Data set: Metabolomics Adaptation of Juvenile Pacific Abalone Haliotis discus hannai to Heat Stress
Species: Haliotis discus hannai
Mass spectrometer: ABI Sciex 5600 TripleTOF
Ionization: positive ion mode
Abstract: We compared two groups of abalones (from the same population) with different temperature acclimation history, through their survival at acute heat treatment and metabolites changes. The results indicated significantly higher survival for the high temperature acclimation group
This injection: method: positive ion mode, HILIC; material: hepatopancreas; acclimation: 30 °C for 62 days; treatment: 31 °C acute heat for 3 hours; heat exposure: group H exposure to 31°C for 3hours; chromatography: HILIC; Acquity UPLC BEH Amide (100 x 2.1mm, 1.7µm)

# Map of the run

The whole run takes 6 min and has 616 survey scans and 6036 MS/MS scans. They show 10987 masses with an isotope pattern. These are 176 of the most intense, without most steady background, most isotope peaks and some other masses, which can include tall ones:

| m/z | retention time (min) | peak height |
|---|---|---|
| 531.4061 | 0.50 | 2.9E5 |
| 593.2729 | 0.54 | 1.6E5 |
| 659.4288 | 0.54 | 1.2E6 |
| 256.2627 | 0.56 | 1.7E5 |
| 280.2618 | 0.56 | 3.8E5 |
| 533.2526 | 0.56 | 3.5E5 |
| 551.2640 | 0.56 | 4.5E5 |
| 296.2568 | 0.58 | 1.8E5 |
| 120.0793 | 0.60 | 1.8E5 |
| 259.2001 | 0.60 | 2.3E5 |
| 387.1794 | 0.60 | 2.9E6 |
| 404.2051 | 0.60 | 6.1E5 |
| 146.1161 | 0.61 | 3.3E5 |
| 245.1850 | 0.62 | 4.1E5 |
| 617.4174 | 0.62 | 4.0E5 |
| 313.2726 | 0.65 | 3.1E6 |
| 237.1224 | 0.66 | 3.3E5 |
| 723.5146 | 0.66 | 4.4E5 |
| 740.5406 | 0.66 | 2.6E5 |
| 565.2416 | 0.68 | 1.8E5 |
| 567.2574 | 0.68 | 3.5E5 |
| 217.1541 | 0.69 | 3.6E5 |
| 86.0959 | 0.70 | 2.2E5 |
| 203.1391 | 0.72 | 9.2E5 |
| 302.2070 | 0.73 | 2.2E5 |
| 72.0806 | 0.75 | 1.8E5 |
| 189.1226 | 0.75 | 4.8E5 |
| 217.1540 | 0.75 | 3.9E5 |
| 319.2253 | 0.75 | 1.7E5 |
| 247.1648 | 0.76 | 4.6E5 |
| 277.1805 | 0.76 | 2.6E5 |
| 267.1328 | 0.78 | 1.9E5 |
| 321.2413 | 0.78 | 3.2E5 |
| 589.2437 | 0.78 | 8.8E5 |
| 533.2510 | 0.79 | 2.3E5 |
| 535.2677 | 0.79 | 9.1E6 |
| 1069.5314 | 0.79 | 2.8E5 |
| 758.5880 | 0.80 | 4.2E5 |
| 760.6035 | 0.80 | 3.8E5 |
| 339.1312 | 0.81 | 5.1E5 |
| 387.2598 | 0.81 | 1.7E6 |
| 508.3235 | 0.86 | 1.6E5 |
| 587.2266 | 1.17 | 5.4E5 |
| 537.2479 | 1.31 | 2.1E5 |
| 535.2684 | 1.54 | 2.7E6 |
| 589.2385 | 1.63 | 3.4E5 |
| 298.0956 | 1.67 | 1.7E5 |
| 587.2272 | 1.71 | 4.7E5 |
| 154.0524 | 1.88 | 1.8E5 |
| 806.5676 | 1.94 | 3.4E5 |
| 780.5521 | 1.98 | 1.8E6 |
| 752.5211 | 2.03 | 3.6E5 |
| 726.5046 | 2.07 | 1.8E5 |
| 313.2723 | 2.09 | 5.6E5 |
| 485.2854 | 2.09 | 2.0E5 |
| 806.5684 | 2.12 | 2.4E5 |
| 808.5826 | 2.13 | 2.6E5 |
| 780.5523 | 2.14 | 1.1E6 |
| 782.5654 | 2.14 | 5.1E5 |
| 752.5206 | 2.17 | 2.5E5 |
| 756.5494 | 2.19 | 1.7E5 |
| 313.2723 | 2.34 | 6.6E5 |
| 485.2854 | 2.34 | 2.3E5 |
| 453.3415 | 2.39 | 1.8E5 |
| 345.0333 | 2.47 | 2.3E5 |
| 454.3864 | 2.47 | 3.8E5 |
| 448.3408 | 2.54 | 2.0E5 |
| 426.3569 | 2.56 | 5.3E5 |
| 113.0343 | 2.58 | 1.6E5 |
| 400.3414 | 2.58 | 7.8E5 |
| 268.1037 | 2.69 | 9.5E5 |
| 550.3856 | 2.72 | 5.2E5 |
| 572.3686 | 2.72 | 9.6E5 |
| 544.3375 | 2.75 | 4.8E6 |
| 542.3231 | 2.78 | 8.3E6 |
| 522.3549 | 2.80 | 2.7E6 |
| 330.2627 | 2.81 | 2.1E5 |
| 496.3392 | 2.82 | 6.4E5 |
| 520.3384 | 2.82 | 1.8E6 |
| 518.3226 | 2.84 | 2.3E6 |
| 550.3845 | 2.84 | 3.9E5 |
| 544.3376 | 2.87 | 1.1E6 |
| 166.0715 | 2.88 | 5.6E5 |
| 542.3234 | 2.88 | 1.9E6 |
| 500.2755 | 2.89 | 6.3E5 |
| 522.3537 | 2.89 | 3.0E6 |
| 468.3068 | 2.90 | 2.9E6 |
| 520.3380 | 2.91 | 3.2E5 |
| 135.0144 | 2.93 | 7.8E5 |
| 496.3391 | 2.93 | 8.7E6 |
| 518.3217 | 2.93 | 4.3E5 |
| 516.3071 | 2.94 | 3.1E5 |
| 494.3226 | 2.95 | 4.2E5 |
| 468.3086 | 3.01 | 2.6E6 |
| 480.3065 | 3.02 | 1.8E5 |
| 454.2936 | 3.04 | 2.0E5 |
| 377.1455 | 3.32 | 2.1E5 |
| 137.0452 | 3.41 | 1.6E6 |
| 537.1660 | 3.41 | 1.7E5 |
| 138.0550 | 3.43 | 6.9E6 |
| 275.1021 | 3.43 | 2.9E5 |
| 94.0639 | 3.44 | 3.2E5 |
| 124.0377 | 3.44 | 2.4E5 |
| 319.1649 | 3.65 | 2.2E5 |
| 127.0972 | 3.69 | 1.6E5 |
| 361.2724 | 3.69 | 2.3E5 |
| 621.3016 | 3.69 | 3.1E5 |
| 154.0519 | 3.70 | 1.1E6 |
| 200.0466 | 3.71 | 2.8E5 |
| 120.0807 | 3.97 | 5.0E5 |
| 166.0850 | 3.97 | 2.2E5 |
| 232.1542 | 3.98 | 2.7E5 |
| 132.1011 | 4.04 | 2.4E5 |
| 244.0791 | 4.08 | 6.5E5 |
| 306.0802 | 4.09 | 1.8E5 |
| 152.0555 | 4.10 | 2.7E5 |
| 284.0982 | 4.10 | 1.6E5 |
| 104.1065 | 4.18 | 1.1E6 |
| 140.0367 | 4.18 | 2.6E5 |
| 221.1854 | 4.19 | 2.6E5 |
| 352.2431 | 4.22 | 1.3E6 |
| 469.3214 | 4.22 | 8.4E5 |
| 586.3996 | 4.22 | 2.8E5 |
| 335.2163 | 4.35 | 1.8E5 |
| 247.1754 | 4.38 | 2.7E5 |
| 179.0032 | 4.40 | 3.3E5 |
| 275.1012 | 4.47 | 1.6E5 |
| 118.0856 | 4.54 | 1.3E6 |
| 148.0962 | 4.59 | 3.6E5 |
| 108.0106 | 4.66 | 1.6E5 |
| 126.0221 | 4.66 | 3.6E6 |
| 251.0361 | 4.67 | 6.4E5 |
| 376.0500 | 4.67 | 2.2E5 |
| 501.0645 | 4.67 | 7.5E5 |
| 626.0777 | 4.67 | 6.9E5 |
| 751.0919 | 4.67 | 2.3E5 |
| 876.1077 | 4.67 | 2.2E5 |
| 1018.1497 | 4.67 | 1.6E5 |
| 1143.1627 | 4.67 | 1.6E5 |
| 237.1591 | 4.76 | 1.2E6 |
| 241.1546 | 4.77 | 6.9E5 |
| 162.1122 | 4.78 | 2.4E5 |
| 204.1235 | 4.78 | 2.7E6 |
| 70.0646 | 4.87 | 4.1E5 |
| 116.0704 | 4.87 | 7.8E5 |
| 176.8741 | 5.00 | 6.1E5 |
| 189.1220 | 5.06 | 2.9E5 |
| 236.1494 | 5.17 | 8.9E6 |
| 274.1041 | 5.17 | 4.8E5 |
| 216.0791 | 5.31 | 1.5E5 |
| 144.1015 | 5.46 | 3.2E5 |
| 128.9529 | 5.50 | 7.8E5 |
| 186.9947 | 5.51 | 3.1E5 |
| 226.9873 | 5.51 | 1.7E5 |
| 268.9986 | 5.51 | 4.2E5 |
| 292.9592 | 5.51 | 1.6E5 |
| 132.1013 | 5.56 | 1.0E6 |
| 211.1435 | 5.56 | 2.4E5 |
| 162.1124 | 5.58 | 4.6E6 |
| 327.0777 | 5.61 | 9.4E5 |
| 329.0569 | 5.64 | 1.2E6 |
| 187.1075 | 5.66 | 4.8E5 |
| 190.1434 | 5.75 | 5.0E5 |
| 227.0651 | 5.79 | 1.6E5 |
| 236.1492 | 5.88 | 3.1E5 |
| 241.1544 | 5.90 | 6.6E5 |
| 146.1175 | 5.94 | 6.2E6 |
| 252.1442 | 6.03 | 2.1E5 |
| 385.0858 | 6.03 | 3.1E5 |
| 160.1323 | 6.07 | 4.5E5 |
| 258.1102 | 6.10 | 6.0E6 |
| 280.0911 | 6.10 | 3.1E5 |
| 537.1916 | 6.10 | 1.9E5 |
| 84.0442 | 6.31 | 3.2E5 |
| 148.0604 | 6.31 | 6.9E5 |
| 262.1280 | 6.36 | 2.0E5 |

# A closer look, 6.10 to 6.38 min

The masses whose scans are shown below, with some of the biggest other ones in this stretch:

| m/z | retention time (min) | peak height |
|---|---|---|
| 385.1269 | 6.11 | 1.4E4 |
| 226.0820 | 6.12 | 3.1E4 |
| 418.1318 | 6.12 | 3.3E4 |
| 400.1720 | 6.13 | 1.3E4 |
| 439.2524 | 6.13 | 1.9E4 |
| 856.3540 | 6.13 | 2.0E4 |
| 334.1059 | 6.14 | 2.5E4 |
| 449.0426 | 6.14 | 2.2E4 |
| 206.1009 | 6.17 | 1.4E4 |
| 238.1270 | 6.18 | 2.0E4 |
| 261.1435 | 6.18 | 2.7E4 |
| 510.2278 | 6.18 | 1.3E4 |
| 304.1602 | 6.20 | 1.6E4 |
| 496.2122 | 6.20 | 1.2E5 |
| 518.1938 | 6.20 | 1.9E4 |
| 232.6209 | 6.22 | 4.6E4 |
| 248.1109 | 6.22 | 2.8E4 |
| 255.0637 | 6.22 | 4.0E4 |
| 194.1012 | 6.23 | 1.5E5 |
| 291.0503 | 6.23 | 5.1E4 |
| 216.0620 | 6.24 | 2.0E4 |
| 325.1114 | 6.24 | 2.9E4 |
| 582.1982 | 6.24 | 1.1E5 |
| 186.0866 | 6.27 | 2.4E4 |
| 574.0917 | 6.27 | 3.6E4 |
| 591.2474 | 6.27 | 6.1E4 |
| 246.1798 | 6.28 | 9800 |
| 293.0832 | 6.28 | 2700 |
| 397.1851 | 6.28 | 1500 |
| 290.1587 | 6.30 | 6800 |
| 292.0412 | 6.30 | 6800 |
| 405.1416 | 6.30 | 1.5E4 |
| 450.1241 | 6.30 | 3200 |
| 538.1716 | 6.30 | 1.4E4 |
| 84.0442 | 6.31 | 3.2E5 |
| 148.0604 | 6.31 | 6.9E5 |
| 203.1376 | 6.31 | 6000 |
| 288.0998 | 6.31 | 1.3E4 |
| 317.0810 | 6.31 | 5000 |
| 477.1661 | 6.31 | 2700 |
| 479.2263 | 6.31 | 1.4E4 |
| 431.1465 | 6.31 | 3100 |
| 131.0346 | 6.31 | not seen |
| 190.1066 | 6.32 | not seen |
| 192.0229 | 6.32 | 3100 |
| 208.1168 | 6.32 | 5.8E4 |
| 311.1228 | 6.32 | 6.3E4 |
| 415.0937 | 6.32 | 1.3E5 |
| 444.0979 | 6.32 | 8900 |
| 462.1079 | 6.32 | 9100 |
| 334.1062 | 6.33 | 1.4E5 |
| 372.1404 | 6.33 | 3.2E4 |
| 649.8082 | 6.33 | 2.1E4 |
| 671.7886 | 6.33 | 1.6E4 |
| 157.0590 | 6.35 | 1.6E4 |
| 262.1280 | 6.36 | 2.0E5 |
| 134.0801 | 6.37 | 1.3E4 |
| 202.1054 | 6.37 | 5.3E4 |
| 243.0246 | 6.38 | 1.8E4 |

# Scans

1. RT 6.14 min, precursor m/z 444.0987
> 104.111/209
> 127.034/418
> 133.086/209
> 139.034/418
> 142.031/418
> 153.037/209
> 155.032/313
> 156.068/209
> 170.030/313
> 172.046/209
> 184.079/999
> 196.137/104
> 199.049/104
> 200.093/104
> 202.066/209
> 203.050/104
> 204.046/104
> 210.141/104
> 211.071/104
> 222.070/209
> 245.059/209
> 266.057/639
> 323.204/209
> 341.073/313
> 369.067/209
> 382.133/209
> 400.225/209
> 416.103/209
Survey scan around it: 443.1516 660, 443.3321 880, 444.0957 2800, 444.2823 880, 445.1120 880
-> Formula candidates: C22H17F3N3O2S+ 0.46. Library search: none.

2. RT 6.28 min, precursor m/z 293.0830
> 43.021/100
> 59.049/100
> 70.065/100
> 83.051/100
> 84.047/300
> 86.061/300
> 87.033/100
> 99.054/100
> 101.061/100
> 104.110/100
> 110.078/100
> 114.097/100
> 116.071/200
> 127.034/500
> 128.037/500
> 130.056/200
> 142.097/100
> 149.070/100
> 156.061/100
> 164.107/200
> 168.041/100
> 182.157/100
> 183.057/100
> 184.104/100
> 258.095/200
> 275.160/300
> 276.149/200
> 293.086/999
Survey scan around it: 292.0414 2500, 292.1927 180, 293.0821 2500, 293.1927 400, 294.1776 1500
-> Small ions: 116.071 C5H10NO2+, 86.061 C4H8NO+, 83.051 C5H7O+, 70.065 C4H8N+, 59.049 C3H7O+. Formula: undetermined. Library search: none.

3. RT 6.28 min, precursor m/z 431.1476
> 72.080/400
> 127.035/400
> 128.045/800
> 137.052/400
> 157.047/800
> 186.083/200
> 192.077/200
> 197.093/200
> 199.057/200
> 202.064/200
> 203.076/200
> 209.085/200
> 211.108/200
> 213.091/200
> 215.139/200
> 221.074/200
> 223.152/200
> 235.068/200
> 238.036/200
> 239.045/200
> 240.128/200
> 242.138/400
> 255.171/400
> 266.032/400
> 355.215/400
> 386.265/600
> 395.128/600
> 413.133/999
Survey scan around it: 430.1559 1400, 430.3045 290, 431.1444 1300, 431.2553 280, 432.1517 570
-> Precursor loses 2 H2O to 395.128. Small ions: 72.080 C4H10N+. Formula: undetermined. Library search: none.

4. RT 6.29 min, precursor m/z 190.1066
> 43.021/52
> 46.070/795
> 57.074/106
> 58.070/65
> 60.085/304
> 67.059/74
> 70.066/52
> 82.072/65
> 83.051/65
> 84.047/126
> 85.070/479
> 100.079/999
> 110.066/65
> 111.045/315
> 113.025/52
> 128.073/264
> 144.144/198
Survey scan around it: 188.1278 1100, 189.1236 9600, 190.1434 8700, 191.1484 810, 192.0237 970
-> Best ion formula, uncertain: C8H16NO4+. Some main peaks are unassigned, so the spectrum may be mixed.

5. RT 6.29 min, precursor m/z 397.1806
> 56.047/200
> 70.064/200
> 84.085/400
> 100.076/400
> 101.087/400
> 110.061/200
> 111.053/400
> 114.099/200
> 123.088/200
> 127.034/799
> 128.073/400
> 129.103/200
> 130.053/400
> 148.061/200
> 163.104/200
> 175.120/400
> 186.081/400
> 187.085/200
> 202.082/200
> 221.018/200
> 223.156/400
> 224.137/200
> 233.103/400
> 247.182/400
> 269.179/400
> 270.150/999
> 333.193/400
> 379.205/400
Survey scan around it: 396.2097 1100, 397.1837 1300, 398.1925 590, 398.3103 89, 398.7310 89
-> Small ions: 70.064 C4H8N+. Formula: undetermined. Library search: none.

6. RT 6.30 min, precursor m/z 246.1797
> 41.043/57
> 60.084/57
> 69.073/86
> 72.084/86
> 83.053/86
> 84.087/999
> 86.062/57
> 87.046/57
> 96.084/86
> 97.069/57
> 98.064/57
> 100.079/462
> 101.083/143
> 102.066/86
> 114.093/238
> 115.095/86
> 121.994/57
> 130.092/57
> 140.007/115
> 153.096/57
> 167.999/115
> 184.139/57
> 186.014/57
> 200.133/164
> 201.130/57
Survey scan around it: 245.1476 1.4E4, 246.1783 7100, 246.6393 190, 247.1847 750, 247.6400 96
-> Small ions: 102.066 C3H8N3O+. Formula: undetermined. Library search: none.

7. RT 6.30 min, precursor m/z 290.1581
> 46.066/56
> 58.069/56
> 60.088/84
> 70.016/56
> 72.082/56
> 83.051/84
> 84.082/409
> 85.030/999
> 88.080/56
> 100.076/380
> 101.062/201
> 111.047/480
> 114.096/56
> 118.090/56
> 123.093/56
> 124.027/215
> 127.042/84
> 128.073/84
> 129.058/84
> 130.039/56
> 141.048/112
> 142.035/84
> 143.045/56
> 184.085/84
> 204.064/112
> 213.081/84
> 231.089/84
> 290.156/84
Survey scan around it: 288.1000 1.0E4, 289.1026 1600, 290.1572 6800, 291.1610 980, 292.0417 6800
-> Best ion formula, uncertain: C13H24NO6+. Confidence 0.83. Likely class: Fatty Acyls.
Annotated peaks: 46.066: C2H8N+ | 72.082: C4H10N+ | 83.051: C5H7O+ | 84.082: C5H10N+ | 85.030: C4H5O2+ | 100.076: C5H10NO+ (loss of C8H14O5) | 101.062: C5H9O2+ (loss of C8H15NO4) | 142.035: C2H8NO6+ (loss of C11H16) | 231.089: C10H15O6+ (loss of C3H9N)

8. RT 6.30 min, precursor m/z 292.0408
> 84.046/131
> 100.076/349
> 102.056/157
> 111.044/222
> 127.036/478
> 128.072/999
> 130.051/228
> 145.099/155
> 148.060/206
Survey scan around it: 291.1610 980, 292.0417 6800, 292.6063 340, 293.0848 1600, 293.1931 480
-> Small ions: 102.056 C4H8NO2+, 84.046 C4H6NO+. Formula candidates: C10H15NO5PS+ 0.09. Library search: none.

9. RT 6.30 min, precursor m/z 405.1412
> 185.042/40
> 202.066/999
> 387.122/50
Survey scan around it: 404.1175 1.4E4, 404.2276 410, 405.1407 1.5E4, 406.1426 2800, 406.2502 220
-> Precursor loses C8H13NO5 to 202.066. Formula candidates: C21H20F3N2O3+ 0.08. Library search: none.

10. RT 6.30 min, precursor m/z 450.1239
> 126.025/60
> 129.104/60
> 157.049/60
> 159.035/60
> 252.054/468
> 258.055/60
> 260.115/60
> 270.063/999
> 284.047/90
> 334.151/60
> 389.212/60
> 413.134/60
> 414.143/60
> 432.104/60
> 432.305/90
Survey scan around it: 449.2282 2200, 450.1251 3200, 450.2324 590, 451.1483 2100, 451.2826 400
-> Precursor loses C6H12O6 to 270.063. Small ions: 129.104 C6H13N2O+. Formula: undetermined. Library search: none.

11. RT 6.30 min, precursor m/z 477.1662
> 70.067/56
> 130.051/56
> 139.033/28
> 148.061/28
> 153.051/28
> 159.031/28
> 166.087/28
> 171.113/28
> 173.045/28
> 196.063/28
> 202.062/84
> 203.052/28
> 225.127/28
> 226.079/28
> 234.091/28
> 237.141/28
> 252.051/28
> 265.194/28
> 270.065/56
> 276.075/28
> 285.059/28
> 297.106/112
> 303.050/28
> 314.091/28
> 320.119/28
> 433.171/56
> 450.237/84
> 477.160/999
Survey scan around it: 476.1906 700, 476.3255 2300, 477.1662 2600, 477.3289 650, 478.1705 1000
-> Precursor loses C6H12O6 to 297.106. Small ions: 70.067 C4H8N+. Formula: undetermined. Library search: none.

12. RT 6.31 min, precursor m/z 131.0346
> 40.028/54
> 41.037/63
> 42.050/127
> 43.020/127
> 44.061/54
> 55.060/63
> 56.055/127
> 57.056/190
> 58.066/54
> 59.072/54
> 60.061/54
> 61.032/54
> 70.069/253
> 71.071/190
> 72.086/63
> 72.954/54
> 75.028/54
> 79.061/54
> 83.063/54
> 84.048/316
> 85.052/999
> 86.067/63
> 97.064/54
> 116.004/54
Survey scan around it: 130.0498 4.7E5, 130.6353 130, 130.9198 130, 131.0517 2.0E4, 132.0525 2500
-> Small ions: 43.020 C2H3O+, 41.037 C3H5+. Formula: undetermined. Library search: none.

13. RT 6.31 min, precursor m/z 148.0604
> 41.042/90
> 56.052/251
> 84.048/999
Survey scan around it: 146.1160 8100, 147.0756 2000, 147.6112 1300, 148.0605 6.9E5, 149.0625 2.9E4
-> Best ion formula, uncertain: C5H10NO4+. This spectrum alone may not be enough to confirm it. Some main peaks are unassigned, so the spectrum may be mixed.

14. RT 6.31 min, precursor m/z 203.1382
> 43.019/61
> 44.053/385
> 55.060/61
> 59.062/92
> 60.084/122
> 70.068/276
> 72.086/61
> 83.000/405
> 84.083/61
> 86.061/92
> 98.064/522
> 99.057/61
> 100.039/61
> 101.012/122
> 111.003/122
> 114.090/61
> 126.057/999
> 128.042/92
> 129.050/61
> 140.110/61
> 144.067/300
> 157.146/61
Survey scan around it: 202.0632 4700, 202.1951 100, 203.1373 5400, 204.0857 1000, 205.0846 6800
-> Best ion formula, uncertain: C9H19N2O3+. Confidence 0.78.
Annotated peaks: 43.019: C2H3O+ (loss of C7H16N2O2) | 59.062: C2H7N2+ (loss of C7H12O3) | 84.083: C5H10N+ (loss of C4H9NO3) | 86.061: C4H8NO+ (loss of C5H11NO2) | 99.057: C4H7N2O+ (loss of C5H12O2) | 100.039: C4H6NO2+ (loss of C5H13NO) | 126.057: C6H8NO2+ | 144.067: C6H10NO3+ (loss of C3H9N)
Chance of each structure for C9H19N2O3 [M]+: C[N+](C)(C)CCNC(=O)CCC(=O)O (in silico) (12%) | C[N+](C)(C)CC(=O)NCCCC(=O)O (in silico) (3%) | something else (85%)

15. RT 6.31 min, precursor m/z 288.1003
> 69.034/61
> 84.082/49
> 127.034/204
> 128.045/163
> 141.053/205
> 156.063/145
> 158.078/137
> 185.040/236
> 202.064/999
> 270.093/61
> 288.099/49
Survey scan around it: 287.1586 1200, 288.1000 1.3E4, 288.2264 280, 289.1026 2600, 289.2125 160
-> Formula candidates: C11H18N3O4S+ 0.21. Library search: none.

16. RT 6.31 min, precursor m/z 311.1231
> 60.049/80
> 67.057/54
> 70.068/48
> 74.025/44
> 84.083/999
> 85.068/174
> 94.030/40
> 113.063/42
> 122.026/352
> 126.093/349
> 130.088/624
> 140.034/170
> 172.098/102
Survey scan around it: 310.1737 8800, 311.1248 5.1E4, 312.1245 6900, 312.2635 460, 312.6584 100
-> C14H19N2O6+; most likely C14H18N2O6 as [M+H]+. No structure assigned. Confidence 0.89. Likely class: Carboxylic acids and derivatives.
Annotated peaks: 74.025: C2H4NO2+ | 84.083: C5H10N+ | 94.030: C5H4NO+ | 122.026: C6H4NO2+ (loss of C8H15NO4) | 126.093: C7H12NO+ (loss of C7H7NO5) | 130.088: C6H12NO2+ (loss of C8H7NO4) | 140.034: C6H6NO3+ (loss of C8H13NO3) | 172.098: C8H14NO3+ (loss of C6H5NO3)
Chance of each structure for C14H18N2O6 [M+H]+: CC(=O)NC(CCCCn1cc(C(=O)O)ccc1=O)C(=O)O (in silico) (11%) | something else (89%)

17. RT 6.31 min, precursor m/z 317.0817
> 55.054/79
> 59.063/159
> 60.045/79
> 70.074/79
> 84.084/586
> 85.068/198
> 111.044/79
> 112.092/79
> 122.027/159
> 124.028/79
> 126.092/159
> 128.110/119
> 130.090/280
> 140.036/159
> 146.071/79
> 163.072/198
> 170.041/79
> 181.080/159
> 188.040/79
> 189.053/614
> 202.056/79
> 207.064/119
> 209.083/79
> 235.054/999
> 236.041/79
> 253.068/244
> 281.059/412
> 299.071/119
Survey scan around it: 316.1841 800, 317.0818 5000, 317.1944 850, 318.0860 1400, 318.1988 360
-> Precursor loses CH2O2 + H2O to 253.068. Small ions: 140.036 C6H6NO3+, 60.045 C2H6NO+, 55.054 C4H7+. Formula: undetermined. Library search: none.

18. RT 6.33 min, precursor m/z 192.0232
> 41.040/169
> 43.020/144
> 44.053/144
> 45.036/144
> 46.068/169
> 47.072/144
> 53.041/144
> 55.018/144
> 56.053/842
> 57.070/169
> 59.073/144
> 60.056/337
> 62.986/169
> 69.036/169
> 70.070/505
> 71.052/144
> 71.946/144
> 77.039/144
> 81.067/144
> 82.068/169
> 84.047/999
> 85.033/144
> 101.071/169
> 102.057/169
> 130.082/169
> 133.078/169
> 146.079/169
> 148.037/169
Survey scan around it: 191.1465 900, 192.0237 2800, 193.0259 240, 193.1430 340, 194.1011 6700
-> Formula: undetermined. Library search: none.

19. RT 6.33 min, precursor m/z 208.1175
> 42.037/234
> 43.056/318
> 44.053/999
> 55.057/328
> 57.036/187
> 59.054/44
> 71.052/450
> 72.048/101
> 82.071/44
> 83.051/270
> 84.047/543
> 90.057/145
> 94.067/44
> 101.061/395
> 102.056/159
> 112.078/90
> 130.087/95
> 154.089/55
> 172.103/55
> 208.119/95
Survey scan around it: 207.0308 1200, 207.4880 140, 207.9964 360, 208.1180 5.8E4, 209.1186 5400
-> C8H18NO5+; most likely C8H17NO5 as [M+H]+. No structure assigned. Some main peaks are unassigned, so the spectrum may be mixed.

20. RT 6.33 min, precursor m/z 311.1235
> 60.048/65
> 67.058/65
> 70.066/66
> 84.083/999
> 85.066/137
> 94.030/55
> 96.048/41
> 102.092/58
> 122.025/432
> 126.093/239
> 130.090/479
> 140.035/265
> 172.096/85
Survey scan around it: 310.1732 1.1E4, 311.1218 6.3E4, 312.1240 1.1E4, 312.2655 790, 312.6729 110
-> C14H19N2O6+; most likely C14H18N2O6 as [M+H]+. No structure assigned. Confidence 0.89. Likely class: Carboxylic acids and derivatives.
Annotated peaks: 70.066: C4H8N+ | 84.083: C5H10N+ | 85.066: C5H9O+ | 94.030: C5H4NO+ | 102.092: C5H12NO+ | 122.025: C6H4NO2+ (loss of C8H15NO4) | 126.093: C7H12NO+ (loss of C7H7NO5) | 140.035: C6H6NO3+ (loss of C8H13NO3)
Chance of each structure for C14H18N2O6 [M+H]+: CC(=O)NC(CCCCn1cc(C(=O)O)ccc1=O)C(=O)O (in silico) (11%) | something else (89%)

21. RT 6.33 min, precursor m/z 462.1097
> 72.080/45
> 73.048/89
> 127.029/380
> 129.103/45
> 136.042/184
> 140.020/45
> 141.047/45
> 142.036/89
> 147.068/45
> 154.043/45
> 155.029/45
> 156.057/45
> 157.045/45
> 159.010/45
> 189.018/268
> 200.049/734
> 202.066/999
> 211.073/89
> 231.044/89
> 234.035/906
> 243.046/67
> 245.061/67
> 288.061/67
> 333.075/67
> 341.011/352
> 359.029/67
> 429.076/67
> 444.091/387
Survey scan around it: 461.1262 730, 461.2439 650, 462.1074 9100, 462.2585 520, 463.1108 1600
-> Formula: undetermined. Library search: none.

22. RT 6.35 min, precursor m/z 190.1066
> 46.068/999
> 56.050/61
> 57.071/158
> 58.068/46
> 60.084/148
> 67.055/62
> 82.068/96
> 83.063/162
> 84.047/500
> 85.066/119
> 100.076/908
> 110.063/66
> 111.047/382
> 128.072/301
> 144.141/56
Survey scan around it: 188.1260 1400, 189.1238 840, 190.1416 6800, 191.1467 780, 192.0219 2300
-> Best ion formula, uncertain: C8H16NO4+. Some main peaks are unassigned, so the spectrum may be mixed.

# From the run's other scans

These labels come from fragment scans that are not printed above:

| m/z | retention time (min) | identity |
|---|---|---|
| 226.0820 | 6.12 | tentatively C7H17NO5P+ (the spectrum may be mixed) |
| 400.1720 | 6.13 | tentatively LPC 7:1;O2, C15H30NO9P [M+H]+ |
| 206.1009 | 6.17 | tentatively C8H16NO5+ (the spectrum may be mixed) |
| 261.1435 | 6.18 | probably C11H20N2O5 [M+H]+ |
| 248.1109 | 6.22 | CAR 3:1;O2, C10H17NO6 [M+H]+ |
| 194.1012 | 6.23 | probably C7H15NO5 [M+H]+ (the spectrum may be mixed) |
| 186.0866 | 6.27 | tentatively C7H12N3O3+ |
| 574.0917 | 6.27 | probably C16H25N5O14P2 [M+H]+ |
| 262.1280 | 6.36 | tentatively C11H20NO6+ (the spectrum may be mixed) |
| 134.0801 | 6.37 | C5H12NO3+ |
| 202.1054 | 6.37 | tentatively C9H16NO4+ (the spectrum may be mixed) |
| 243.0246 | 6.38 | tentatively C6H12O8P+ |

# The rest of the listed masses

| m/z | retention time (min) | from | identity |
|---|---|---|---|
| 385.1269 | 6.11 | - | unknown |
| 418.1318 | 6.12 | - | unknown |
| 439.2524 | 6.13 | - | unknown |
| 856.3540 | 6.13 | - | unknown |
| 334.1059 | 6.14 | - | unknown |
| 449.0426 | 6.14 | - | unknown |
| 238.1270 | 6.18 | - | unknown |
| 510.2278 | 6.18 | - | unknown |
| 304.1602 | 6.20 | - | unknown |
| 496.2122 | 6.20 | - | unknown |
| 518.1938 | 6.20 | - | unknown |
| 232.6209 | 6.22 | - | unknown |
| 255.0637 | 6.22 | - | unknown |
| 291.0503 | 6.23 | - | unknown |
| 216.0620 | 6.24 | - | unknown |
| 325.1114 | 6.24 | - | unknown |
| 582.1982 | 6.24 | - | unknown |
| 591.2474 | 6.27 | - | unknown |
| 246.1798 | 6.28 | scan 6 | unknown |
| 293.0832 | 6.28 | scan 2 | unknown |
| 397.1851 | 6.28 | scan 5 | unknown |
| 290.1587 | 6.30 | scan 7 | tentatively C13H24NO6+ |
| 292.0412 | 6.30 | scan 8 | unknown |
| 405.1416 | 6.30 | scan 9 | unknown |
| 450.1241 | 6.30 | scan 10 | unknown |
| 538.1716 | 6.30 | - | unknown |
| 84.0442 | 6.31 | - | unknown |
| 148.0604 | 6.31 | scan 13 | tentatively C5H10NO4+ (the spectrum may be mixed) |
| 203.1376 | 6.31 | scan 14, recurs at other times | tentatively C9H19N2O3+ (perhaps background, or a peak's tail) |
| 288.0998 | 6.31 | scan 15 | unknown |
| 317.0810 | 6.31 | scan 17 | unknown |
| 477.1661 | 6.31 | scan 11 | unknown |
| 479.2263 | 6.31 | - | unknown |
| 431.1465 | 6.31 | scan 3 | unknown |
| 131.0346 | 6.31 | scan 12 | unknown |
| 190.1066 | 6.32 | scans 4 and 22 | tentatively C8H16NO4+ (the spectrum may be mixed) (not in the survey scan, so doubtful) |
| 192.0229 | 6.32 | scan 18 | unknown |
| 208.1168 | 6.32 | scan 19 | probably C8H17NO5 [M+H]+ (the spectrum may be mixed) |
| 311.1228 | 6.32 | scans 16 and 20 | probably C14H18N2O6 [M+H]+ |
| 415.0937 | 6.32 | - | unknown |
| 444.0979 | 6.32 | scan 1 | unknown |
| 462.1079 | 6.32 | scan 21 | unknown |
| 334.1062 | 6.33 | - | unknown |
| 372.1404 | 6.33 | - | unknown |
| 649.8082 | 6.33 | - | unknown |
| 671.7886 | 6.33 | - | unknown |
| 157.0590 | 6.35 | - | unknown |